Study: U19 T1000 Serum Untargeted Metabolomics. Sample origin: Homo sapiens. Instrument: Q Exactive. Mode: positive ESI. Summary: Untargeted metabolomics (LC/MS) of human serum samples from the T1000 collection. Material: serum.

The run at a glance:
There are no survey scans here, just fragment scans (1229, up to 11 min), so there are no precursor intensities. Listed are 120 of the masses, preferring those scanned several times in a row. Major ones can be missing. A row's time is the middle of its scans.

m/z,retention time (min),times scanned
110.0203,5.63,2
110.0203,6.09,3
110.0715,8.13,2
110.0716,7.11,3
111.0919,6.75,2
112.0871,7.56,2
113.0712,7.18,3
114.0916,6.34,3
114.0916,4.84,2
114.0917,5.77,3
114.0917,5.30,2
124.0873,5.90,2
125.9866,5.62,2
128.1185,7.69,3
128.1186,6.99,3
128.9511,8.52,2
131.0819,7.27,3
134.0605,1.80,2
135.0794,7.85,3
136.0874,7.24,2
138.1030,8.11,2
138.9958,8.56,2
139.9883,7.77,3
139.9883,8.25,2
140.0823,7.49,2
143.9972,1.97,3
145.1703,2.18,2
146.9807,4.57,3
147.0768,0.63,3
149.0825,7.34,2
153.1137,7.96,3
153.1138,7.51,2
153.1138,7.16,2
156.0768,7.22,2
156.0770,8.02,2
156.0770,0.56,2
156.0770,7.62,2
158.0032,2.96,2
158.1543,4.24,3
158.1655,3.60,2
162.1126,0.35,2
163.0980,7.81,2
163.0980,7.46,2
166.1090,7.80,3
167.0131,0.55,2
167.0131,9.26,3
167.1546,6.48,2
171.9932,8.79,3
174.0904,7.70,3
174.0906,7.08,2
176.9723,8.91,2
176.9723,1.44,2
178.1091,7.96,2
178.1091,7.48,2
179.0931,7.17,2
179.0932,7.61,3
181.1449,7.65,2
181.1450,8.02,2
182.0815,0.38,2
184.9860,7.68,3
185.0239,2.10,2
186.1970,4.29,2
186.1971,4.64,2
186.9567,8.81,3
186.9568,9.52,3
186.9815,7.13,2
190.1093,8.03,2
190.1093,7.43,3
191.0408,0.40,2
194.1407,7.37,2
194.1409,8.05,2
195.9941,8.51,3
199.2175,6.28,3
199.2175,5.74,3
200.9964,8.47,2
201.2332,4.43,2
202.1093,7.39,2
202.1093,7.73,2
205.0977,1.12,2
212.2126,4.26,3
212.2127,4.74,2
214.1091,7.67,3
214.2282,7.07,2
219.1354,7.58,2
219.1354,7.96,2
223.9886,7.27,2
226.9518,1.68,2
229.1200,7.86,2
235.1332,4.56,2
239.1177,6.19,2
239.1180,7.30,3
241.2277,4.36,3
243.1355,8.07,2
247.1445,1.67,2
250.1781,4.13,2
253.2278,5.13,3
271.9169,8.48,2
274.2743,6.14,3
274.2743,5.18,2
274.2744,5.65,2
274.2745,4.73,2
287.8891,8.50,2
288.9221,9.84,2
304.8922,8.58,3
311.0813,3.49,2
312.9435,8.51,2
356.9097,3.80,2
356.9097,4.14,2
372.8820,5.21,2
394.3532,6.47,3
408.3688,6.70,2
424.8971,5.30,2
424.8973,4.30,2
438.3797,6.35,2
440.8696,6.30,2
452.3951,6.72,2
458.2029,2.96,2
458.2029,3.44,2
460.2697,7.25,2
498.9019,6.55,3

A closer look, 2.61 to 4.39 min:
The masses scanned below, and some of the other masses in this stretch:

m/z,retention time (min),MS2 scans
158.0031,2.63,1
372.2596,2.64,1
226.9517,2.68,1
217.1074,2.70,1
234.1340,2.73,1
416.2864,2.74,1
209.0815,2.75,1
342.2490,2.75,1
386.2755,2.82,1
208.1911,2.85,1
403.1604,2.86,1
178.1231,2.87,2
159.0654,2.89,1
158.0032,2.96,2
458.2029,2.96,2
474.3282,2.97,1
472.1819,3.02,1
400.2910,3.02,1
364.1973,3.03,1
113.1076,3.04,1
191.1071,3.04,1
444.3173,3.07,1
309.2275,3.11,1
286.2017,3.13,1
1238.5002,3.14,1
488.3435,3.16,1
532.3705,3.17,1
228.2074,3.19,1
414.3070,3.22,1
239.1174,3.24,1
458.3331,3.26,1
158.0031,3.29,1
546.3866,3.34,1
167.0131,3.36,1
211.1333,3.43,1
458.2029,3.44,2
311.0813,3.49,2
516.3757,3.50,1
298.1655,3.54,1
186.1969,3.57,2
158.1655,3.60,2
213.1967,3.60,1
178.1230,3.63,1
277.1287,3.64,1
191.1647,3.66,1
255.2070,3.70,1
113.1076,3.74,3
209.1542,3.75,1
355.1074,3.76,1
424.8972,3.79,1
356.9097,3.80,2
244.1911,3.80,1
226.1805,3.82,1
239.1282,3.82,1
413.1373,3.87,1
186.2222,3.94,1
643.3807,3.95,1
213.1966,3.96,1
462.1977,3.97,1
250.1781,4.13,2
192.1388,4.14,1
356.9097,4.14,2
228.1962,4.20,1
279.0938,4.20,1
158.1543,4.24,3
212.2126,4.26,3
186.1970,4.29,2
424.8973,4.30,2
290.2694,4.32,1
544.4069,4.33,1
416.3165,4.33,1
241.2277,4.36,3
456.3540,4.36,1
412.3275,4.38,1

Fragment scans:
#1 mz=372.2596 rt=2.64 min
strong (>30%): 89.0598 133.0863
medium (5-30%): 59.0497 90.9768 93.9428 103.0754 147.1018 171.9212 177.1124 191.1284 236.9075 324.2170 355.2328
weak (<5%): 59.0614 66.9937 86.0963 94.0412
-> Ion C16H38NO8+, likely [M+NH4]+ of C16H34O8; structure open. Class: Organooxygen compounds.
Chance of each structure for C16H34O8 [M+NH4]+:
COCCOCCOCCOCCOCCOCCOCCOC, p=0.08
CC(O)COC(C)COCCOCCOCCOCCOCCO (in silico), p=0.06
OCCCOCCOCCOCCOCCOCCOCCCO, p=0.04
something else, p=0.82
Annotated peaks:
59.0497 C3H7O+
89.0598 C4H9O2+
103.0754 C5H11O2+
133.0863 C6H13O3+
147.1018 C7H15O3+
177.1124 C8H17O4+
191.1284 C9H19O4+
355.2328 C16H35O8+

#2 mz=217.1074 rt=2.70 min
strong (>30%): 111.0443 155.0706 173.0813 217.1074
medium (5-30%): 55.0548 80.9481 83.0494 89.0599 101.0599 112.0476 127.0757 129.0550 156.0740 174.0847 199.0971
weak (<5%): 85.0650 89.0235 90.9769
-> Ion formula C10H17O5+; adduct and structure open.
Annotated peaks:
55.0548 C4H7+
83.0494 C5H7O+
85.0650 C5H9O+
89.0599 C4H9O2+
101.0599 C5H9O2+
111.0443 C6H7O2+
127.0757 C7H11O2+
129.0550 C6H9O3+
155.0706 C8H11O3+
173.0813 C8H13O4+
199.0971 C10H15O4+
217.1074 C10H17O5+ (precursor)

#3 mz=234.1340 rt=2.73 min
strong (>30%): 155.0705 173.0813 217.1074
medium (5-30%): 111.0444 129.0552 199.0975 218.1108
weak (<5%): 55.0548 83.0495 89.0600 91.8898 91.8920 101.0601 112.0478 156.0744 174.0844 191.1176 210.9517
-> Ion formula C10H20NO5+; adduct and structure open.
Annotated peaks:
101.0601 C5H9O2+
111.0444 C6H7O2+
129.0552 C6H9O3+
155.0705 C8H11O3+
173.0813 C8H13O4+
199.0975 C10H15O4+
217.1074 C10H17O5+

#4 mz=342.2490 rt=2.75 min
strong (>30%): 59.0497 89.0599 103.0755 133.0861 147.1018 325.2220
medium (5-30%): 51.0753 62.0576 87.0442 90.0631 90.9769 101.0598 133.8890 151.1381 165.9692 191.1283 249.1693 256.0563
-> Ion C15H36NO7+, likely [M+NH4]+ of C15H32O7; structure open. Class: Organooxygen compounds.
Chance of each structure for C15H32O7 [M+NH4]+:
CCOCCOCCOCCOCCOCCOCCOC, p=0.11
COCCOCCCOCCOCCOCCOCCOC (in silico), p=0.08
OCCCOCCCOCCCOCCOCCOCCO (in silico), p=0.03
something else, p=0.78
Annotated peaks:
59.0497 C3H7O+
87.0442 C4H7O2+
89.0599 C4H9O2+
101.0598 C5H9O2+
103.0755 C5H11O2+
133.0861 C6H13O3+
147.1018 C7H15O3+
249.1693 C12H25O5+
325.2220 C15H33O7+

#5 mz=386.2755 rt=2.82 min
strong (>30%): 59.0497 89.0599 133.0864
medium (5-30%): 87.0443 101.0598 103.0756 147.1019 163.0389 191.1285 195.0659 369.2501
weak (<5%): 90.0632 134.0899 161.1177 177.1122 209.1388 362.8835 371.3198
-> Ion C17H40NO8+, likely [M+NH4]+ of C17H36O8; structure open. Class: Organooxygen compounds.
Annotated peaks:
59.0497 C3H7O+
87.0443 C4H7O2+
89.0599 C4H9O2+
101.0598 C5H9O2+
103.0756 C5H11O2+
133.0864 C6H13O3+
147.1019 C7H15O3+
161.1177 C8H17O3+
191.1285 C9H19O4+
209.1388 C9H21O5+
369.2501 C17H37O8+

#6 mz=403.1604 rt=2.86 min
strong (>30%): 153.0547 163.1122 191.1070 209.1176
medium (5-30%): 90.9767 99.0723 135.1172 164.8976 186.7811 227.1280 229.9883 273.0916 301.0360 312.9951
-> Ion C18H27O10+, likely [M+H]+ of C18H26O10; structure open.
Annotated peaks:
135.1172 C10H15+
153.0547 C8H9O3+
163.1122 C11H15O+
191.1070 C12H15O2+
209.1176 C12H17O3+
227.1280 C12H19O4+

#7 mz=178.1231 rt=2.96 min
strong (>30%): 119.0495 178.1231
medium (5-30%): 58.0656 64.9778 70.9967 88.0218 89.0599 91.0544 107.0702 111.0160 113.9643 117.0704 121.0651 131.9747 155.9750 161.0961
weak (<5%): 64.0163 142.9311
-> Ion formula C11H16NO+; adduct and structure open.
Annotated peaks:
58.0656 C3H8N+
91.0544 C7H7+
117.0704 C9H9+
119.0495 C8H7O+
121.0651 C8H9O+
161.0961 C11H13O+
178.1231 C11H16NO+ (precursor)

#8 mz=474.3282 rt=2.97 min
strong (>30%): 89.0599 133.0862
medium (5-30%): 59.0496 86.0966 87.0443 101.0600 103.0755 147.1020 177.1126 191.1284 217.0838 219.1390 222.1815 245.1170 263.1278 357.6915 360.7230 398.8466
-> Ion C21H48NO10+, likely [M+NH4]+ of C21H44O10; structure open. Class: Organooxygen compounds.
Chance of each structure for C21H44O10 [M+NH4]+:
CCOCCOCCOCCOCCOCCOCCOCCOCCOCCOC, p=0.12
something else, p=0.88
Annotated peaks:
59.0496 C3H7O+
87.0443 C4H7O2+
89.0599 C4H9O2+
101.0600 C5H9O2+
103.0755 C5H11O2+
133.0862 C6H13O3+
147.1020 C7H15O3+
177.1126 C8H17O4+
191.1284 C9H19O4+
219.1390 C14H19O2+
245.1170 C15H17O3+

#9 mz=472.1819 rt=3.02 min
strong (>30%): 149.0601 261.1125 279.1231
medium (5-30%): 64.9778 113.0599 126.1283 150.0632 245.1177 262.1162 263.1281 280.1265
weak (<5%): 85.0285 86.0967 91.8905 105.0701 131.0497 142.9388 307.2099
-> Ion C21H30NO11+, likely [M+NH4]+ of C21H26O11; structure open.
Annotated peaks:
105.0701 C8H9+
113.0599 C6H9O2+
131.0497 C9H7O+
149.0601 C9H9O2+
245.1177 C15H17O3+
261.1125 C15H17O4+
263.1281 C15H19O4+
279.1231 C15H19O5+

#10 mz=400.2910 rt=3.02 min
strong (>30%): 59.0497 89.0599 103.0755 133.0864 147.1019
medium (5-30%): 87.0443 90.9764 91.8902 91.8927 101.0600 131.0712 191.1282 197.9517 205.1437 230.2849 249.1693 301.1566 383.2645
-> Ion C18H42NO8+, likely [M+NH4]+ of C18H38O8; structure open. Class: Organooxygen compounds.
Annotated peaks:
59.0497 C3H7O+
87.0443 C4H7O2+
89.0599 C4H9O2+
101.0600 C5H9O2+
103.0755 C5H11O2+
131.0712 C6H11O3+
133.0864 C6H13O3+
147.1019 C7H15O3+
191.1282 C9H19O4+
205.1437 C10H21O4+
383.2645 C18H39O8+

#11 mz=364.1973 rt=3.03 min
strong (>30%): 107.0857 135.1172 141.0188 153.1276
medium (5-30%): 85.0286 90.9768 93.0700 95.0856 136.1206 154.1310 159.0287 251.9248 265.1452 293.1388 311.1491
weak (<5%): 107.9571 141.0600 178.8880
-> Ion C16H30NO8+, likely [M+NH4]+ of C16H26O8; structure open. Class: Organooxygen compounds.
Annotated peaks:
85.0286 C4H5O2+
93.0700 C7H9+
95.0856 C7H11+
107.0857 C8H11+
135.1172 C10H15+
141.0188 C6H5O4+
153.1276 C10H17O+
159.0287 C6H7O5+
293.1388 C16H21O5+
311.1491 C16H23O6+

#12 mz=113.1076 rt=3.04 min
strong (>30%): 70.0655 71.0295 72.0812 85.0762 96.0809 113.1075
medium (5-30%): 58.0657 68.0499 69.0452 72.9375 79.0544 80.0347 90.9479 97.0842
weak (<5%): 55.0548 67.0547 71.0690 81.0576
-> Ion formula C6H13N2+; adduct and structure open.
Annotated peaks:
55.0548 C4H7+
58.0657 C3H8N+
67.0547 C5H7+
68.0499 C4H6N+
69.0452 C3H5N2+
70.0655 C4H8N+
72.0812 C4H10N+
85.0762 C4H9N2+
96.0809 C6H10N+
113.1075 C6H13N2+ (precursor)

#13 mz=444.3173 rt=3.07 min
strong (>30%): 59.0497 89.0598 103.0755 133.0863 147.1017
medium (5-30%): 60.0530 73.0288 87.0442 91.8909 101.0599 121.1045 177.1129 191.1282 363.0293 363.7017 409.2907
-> Ion C20H46NO9+, likely [M+NH4]+ of C20H42O9; structure open. Class: Organooxygen compounds.
Annotated peaks:
59.0497 C3H7O+
73.0288 C3H5O2+
87.0442 C4H7O2+
89.0598 C4H9O2+
101.0599 C5H9O2+
103.0755 C5H11O2+
133.0863 C6H13O3+
147.1017 C7H15O3+
177.1129 C8H17O4+
191.1282 C9H19O4+

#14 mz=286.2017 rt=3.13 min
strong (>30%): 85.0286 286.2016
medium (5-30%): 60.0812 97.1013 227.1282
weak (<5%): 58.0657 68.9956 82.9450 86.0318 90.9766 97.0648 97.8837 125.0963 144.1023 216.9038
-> Ion formula C15H28NO4+; adduct and structure open. Class: Fatty Acyls.
Annotated peaks:
60.0812 C3H10N+
85.0286 C4H5O2+
97.1013 C7H13+
227.1282 C12H19O4+
286.2016 C15H28NO4+ (precursor)

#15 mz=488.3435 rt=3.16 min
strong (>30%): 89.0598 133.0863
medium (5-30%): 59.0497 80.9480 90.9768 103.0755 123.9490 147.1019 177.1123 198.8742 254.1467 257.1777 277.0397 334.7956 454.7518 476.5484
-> Ion C22H50NO10+, likely [M+NH4]+ of C22H46O10; structure open. Class: Organooxygen compounds.
Chance of each structure for C22H46O10 [M+NH4]+:
CCCOCCOCCOCCOCCOCCOCCOCCOCCOCCOC, p=0.28
COCCOCCOCCOCCOCCOCCOCCOCCOCCOC(C)C, p=0.11
something else, p=0.61
Annotated peaks:
59.0497 C3H7O+
89.0598 C4H9O2+
103.0755 C5H11O2+
133.0863 C6H13O3+
147.1019 C7H15O3+
177.1123 C8H17O4+

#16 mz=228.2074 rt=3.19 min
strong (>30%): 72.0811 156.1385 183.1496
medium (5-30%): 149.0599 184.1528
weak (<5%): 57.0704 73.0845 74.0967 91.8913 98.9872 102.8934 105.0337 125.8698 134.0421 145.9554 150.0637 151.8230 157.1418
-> Ion formula C12H26N3O+; adduct and structure open.
Annotated peaks:
72.0811 C4H10N+
156.1385 C9H18NO+
183.1496 C10H19N2O+

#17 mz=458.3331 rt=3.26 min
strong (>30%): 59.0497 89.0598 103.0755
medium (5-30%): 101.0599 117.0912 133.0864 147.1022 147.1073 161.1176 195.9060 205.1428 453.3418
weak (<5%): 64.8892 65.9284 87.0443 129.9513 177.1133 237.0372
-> Ion C21H48NO9+, likely [M+NH4]+ of C21H44O9; structure open. Class: Organooxygen compounds.
Chance of each structure for C21H44O9 [M+NH4]+:
CCCCOCCOCCOCCOCCOCCOCCOCCOCCOC, p=0.17
something else, p=0.83
Annotated peaks:
59.0497 C3H7O+
87.0443 C4H7O2+
89.0598 C4H9O2+
101.0599 C5H9O2+
103.0755 C5H11O2+
117.0912 C6H13O2+
133.0864 C6H13O3+
147.1022 C7H15O3+
161.1176 C8H17O3+
177.1133 C8H17O4+

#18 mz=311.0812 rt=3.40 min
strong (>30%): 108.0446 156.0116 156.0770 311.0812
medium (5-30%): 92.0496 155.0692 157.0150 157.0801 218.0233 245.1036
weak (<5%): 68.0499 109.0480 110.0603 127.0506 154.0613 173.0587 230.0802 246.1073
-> [M+H]+ of Sulfadimethoxine (C12H14N4O4S); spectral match. O(C)c1nc(NS(=O)(=O)c2ccc(N)cc2)cc(OC)n1 Could also be Sulfadoxine (COc1ncnc(NS(=O)(=O)c2ccc(N)cc2)c1OC). Belongs to Benzenoids > Benzene and substituted derivatives.
Annotated peaks:
92.0496 C6H6N+
108.0446 C6H6NO+
110.0603 C6H8NO+
127.0506 C5H7N2O2+
154.0613 C6H8N3O2+
156.0116 C6H6NO2S+
156.0770 C6H10N3O2+
218.0233 C6H8N3O4S+
245.1036 C12H13N4O2+
311.0812 C12H15N4O4S+ (precursor)

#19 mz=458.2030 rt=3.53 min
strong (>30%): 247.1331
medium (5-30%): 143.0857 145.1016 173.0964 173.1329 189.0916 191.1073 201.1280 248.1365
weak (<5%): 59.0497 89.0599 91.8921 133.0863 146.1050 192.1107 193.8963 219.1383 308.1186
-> Ion C21H32NO10+, likely [M+NH4]+ of C21H28O10; structure open.
Annotated peaks:
143.0857 C11H11+
145.1016 C11H13+
173.0964 C12H13O+
173.1329 C13H17+
189.0916 C12H13O2+
191.1073 C12H15O2+
201.1280 C14H17O+
219.1383 C14H19O2+
247.1331 C15H19O3+

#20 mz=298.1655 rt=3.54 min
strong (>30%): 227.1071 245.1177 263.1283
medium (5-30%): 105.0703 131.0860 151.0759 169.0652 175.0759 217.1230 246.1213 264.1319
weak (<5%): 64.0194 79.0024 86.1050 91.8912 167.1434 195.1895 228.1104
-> Ion formula C15H24NO5+; adduct and structure open.
Annotated peaks:
105.0703 C8H9+
131.0860 C10H11+
151.0759 C9H11O2+
167.1434 C11H19O+
169.0652 C12H9O+
217.1230 C14H17O2+
227.1071 C15H15O2+
245.1177 C15H17O3+
263.1283 C15H19O4+

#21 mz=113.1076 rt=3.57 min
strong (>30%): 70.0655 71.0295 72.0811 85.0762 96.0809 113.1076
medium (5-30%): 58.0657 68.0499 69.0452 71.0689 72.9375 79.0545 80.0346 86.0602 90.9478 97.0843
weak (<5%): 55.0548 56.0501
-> Ion formula C6H13N2+; adduct and structure open.
Annotated peaks:
56.0501 C3H6N+
58.0657 C3H8N+
68.0499 C4H6N+
69.0452 C3H5N2+
70.0655 C4H8N+
72.0811 C4H10N+
85.0762 C4H9N2+
96.0809 C6H10N+
113.1076 C6H13N2+ (precursor)

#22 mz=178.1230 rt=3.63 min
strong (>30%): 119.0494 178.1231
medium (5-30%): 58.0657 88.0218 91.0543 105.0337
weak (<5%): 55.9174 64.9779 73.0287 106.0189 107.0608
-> Ion formula C11H16NO+; adduct and structure open.
Annotated peaks:
58.0657 C3H8N+
91.0543 C7H7+
105.0337 C7H5O+
119.0494 C8H7O+
178.1231 C11H16NO+ (precursor)

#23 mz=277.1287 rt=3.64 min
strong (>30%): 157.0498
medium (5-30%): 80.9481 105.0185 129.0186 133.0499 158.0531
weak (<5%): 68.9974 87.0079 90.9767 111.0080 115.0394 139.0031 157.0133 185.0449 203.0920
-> Triethyl citrate, C12H20O7, [M+H]+, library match (level 2). SMILES CCOC(=O)CC(O)(CC(=O)OCC)C(=O)OCC. Class: Organic acids and derivatives / Carboxylic acids and derivatives.
Annotated peaks:
68.9974 C3HO2+
87.0079 C3H3O3+
105.0185 C3H5O4+
111.0080 C5H3O3+
115.0394 C5H7O3+
129.0186 C5H5O4+
133.0499 C5H9O4+
157.0498 C7H9O4+
203.0920 C9H15O5+

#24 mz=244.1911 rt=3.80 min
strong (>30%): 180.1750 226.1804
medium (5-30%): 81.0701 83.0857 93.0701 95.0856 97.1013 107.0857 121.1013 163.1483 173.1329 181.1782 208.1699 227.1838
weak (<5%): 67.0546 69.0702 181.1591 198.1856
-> Ion C13H26NO3+, likely [M+H]+ of C13H25NO3; structure open. Class: Fatty Acyls.
Chance of each structure for C13H25NO3 [M+H]+:
13-amino-13-oxotridecanoic acid, NC(=O)CCCCCCCCCCCC(=O)O (in silico), p=0.21
something else, p=0.79
Annotated peaks:
67.0546 C5H7+
81.0701 C6H9+
83.0857 C6H11+
93.0701 C7H9+
95.0856 C7H11+
97.1013 C7H13+
107.0857 C8H11+
121.1013 C9H13+
163.1483 C12H19+
173.1329 C13H17+
180.1750 C12H22N+
181.1591 C12H21O+
198.1856 C12H24NO+
208.1699 C13H22NO+
226.1804 C13H24NO2+

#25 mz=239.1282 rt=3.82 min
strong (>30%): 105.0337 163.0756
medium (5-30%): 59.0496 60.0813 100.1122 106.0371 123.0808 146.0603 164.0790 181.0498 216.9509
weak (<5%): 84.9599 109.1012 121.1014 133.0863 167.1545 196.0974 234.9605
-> Ion C13H19O4+, likely [M+H]+ of C13H18O4; structure open. Class: Benzene and substituted derivatives.
Chance of each structure for C13H18O4 [M+H]+:
1-(1-hydroxypropan-2-yloxy)propan-2-yl benzoate, CC(CO)OCC(C)OC(=O)c1ccccc1, p=0.05
3-(3-hydroxypropoxy)propyl benzoate, O=C(OCCCOCCCO)c1ccccc1, p=0.04
1-(2-hydroxypropoxy)propan-2-yl benzoate, CC(O)COCC(C)OC(=O)c1ccccc1, p=0.03
something else, p=0.88
Annotated peaks:
59.0496 C3H7O+
105.0337 C7H5O+
123.0808 C8H11O+
133.0863 C6H13O3+
163.0756 C10H11O2+
181.0498 C9H9O4+

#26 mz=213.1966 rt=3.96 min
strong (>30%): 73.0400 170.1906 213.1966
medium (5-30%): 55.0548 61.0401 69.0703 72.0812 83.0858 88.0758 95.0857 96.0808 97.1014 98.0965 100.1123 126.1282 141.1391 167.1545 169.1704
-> Ion C12H25N2O+, likely [M+H]+ of C12H24N2O; structure open.
Chance of each structure for C12H24N2O [M+H]+:
C=CCCCCCCCCCNC(N)=O (in silico), p=0.07
5-nonyl-4,5-dihydro-1,3-oxazol-2-amine, CCCCCCCCCC1CN=C(N)O1, p=0.03
something else, p=0.90
Annotated peaks:
55.0548 C4H7+
69.0703 C5H9+
72.0812 C4H10N+
73.0400 C2H5N2O+
83.0858 C6H11+
88.0758 C4H10NO+
95.0857 C7H11+
96.0808 C6H10N+
97.1014 C7H13+
98.0965 C6H12N+
100.1123 C6H14N+
126.1282 C8H16N+
141.1391 C8H17N2+
167.1545 C10H19N2+
169.1704 C10H21N2+
170.1906 C11H24N+
213.1966 C12H25N2O+ (precursor)

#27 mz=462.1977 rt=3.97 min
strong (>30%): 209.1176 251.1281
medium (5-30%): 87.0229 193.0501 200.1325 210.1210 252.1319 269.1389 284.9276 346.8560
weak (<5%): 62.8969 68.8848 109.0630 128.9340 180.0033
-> Ion C20H32NO11+, likely [M+NH4]+ of C20H28O11; structure open.
Annotated peaks:
193.0501 C10H9O4+
209.1176 C12H17O3+
251.1281 C14H19O4+
269.1389 C14H21O5+

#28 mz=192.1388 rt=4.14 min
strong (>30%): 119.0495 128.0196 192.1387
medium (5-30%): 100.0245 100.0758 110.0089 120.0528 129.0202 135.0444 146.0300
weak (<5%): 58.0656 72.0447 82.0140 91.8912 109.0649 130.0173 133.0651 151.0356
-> Ion formula C12H18NO+; adduct and structure open. Class: Benzene and substituted derivatives.
Annotated peaks:
58.0656 C3H8N+
100.0758 C5H10NO+
119.0495 C8H7O+
192.1387 C12H18NO+ (precursor)

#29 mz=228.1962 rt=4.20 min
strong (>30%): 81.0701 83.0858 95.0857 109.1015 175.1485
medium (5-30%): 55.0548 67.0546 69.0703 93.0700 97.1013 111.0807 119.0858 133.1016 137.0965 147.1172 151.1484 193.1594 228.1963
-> Ion formula C13H26NO2+; adduct and structure open. Class: Fatty Acyls.
Annotated peaks:
55.0548 C4H7+
67.0546 C5H7+
69.0703 C5H9+
81.0701 C6H9+
83.0858 C6H11+
93.0700 C7H9+
95.0857 C7H11+
97.1013 C7H13+
109.1015 C8H13+
111.0807 C7H11O+
119.0858 C9H11+
133.1016 C10H13+
147.1172 C11H15+
151.1484 C11H19+
175.1485 C13H19+
193.1594 C13H21O+
228.1963 C13H26NO2+ (precursor)

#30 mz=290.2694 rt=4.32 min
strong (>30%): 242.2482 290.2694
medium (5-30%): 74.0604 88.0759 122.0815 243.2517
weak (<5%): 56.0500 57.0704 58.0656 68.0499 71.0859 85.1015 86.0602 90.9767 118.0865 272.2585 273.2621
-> Ion C16H36NO3+, likely [M+H]+ of C16H35NO3; structure open. Class: Organonitrogen compounds.
Chance of each structure for C16H35NO3 [M+H]+:
N,N-bis(2-hydroxyethyl)dodecan-1-amine oxide, CCCCCCCCCCCC[N+]([O-])(CCO)CCO, p=0.49
something else, p=0.51
Annotated peaks:
56.0500 C3H6N+
57.0704 C4H9+
58.0656 C3H8N+
71.0859 C5H11+
74.0604 C3H8NO+
86.0602 C4H8NO+
88.0759 C4H10NO+
118.0865 C5H12NO2+
122.0815 C4H12NO3+
242.2482 C15H32NO+
272.2585 C16H34NO2+
290.2694 C16H36NO3+ (precursor)

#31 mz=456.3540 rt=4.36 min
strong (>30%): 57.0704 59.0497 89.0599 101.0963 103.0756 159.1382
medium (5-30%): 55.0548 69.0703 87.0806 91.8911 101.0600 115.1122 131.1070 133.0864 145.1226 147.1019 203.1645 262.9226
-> Ion C22H50NO8+, likely [M+NH4]+ of C22H46O8; structure open. Class: Organooxygen compounds.
Annotated peaks:
55.0548 C4H7+
57.0704 C4H9+
59.0497 C3H7O+
69.0703 C5H9+
87.0806 C5H11O+
89.0599 C4H9O2+
101.0600 C5H9O2+
101.0963 C6H13O+
103.0756 C5H11O2+
115.1122 C7H15O+
131.1070 C7H15O2+
133.0864 C6H13O3+
145.1226 C8H17O2+
147.1019 C7H15O3+
159.1382 C9H19O2+
203.1645 C11H23O3+

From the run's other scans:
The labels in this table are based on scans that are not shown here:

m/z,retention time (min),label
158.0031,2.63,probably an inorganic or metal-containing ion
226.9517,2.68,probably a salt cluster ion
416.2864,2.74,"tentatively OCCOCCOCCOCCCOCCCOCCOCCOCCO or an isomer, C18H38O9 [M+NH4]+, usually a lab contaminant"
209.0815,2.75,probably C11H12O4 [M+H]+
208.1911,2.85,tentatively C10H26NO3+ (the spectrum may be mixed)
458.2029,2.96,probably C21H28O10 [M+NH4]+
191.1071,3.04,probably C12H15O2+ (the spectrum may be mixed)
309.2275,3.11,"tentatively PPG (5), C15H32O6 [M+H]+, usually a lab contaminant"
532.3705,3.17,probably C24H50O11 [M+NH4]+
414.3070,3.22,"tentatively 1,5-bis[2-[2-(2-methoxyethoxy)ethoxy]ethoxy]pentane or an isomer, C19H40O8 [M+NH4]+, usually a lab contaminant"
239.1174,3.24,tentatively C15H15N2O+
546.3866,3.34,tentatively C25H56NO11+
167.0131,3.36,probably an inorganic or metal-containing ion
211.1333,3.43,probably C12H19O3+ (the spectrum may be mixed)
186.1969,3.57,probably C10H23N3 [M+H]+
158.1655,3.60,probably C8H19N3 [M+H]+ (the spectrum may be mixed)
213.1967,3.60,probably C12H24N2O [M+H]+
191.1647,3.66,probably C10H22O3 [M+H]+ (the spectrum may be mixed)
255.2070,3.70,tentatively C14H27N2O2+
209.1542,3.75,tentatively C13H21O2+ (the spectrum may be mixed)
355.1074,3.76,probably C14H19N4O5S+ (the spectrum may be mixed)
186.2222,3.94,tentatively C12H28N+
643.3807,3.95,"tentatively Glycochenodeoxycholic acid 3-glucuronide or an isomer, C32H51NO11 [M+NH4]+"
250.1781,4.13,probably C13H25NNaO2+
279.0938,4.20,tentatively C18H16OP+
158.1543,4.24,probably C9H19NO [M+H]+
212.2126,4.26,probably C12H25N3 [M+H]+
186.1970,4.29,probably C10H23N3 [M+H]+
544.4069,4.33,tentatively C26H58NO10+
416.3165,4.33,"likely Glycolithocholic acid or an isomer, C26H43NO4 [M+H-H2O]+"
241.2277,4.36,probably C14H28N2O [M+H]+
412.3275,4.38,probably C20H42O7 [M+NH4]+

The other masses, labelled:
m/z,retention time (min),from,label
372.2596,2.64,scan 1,probably C16H34O8 [M+NH4]+
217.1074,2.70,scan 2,C10H17O5+
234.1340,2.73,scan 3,C10H20NO5+
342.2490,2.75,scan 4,probably C15H32O7 [M+NH4]+
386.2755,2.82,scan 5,probably C17H36O8 [M+NH4]+
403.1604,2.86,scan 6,probably C18H26O10 [M+H]+
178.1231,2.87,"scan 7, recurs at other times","C11H16NO+ (perhaps background, or a peak's tail)"
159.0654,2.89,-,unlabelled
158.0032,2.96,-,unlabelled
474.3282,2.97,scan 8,probably C21H44O10 [M+NH4]+
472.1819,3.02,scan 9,probably C21H26O11 [M+NH4]+
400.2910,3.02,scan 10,probably C18H38O8 [M+NH4]+
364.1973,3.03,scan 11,probably C16H26O8 [M+NH4]+
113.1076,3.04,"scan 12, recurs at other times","C6H13N2+ (perhaps background, or a peak's tail)"
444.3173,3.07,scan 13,probably C20H42O9 [M+NH4]+
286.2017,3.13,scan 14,C15H28NO4+
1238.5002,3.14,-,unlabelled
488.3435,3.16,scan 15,probably C22H46O10 [M+NH4]+
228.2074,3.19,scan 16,C12H26N3O+
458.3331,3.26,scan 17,probably C21H44O9 [M+NH4]+
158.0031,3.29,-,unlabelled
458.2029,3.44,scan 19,probably C21H28O10 [M+NH4]+
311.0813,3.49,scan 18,"putatively Sulfadimethoxine or an isomer, C12H14N4O4S [M+H]+, often an added standard"
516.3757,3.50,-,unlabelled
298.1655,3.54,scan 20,C15H24NO5+
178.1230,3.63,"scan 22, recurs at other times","C11H16NO+ (perhaps background, or a peak's tail)"
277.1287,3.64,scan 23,"putatively Triethyl citrate, C12H20O7 [M+H]+, usually a lab contaminant"
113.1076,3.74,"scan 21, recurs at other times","C6H13N2+ (perhaps background, or a peak's tail)"
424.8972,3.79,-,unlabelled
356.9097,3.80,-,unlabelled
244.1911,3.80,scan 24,probably C13H25NO3 [M+H]+
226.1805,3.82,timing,probably [M+H-H2O]+ of the molecule that gives 244.1911 (C13H25NO3)
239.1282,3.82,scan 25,probably C13H18O4 [M+H]+
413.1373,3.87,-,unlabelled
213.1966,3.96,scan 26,probably C12H24N2O [M+H]+
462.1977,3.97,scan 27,probably C20H28O11 [M+NH4]+
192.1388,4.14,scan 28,C12H18NO+
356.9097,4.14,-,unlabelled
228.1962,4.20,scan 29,C13H26NO2+
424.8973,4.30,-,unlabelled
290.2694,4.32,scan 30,probably C16H35NO3 [M+H]+
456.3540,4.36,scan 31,probably C22H46O8 [M+NH4]+

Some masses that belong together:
- At 3.80 min, 2 masses probably come from one molecule, C13H25NO3: 244.1911 [M+H]+ and 226.1805 [M+H-H2O]+.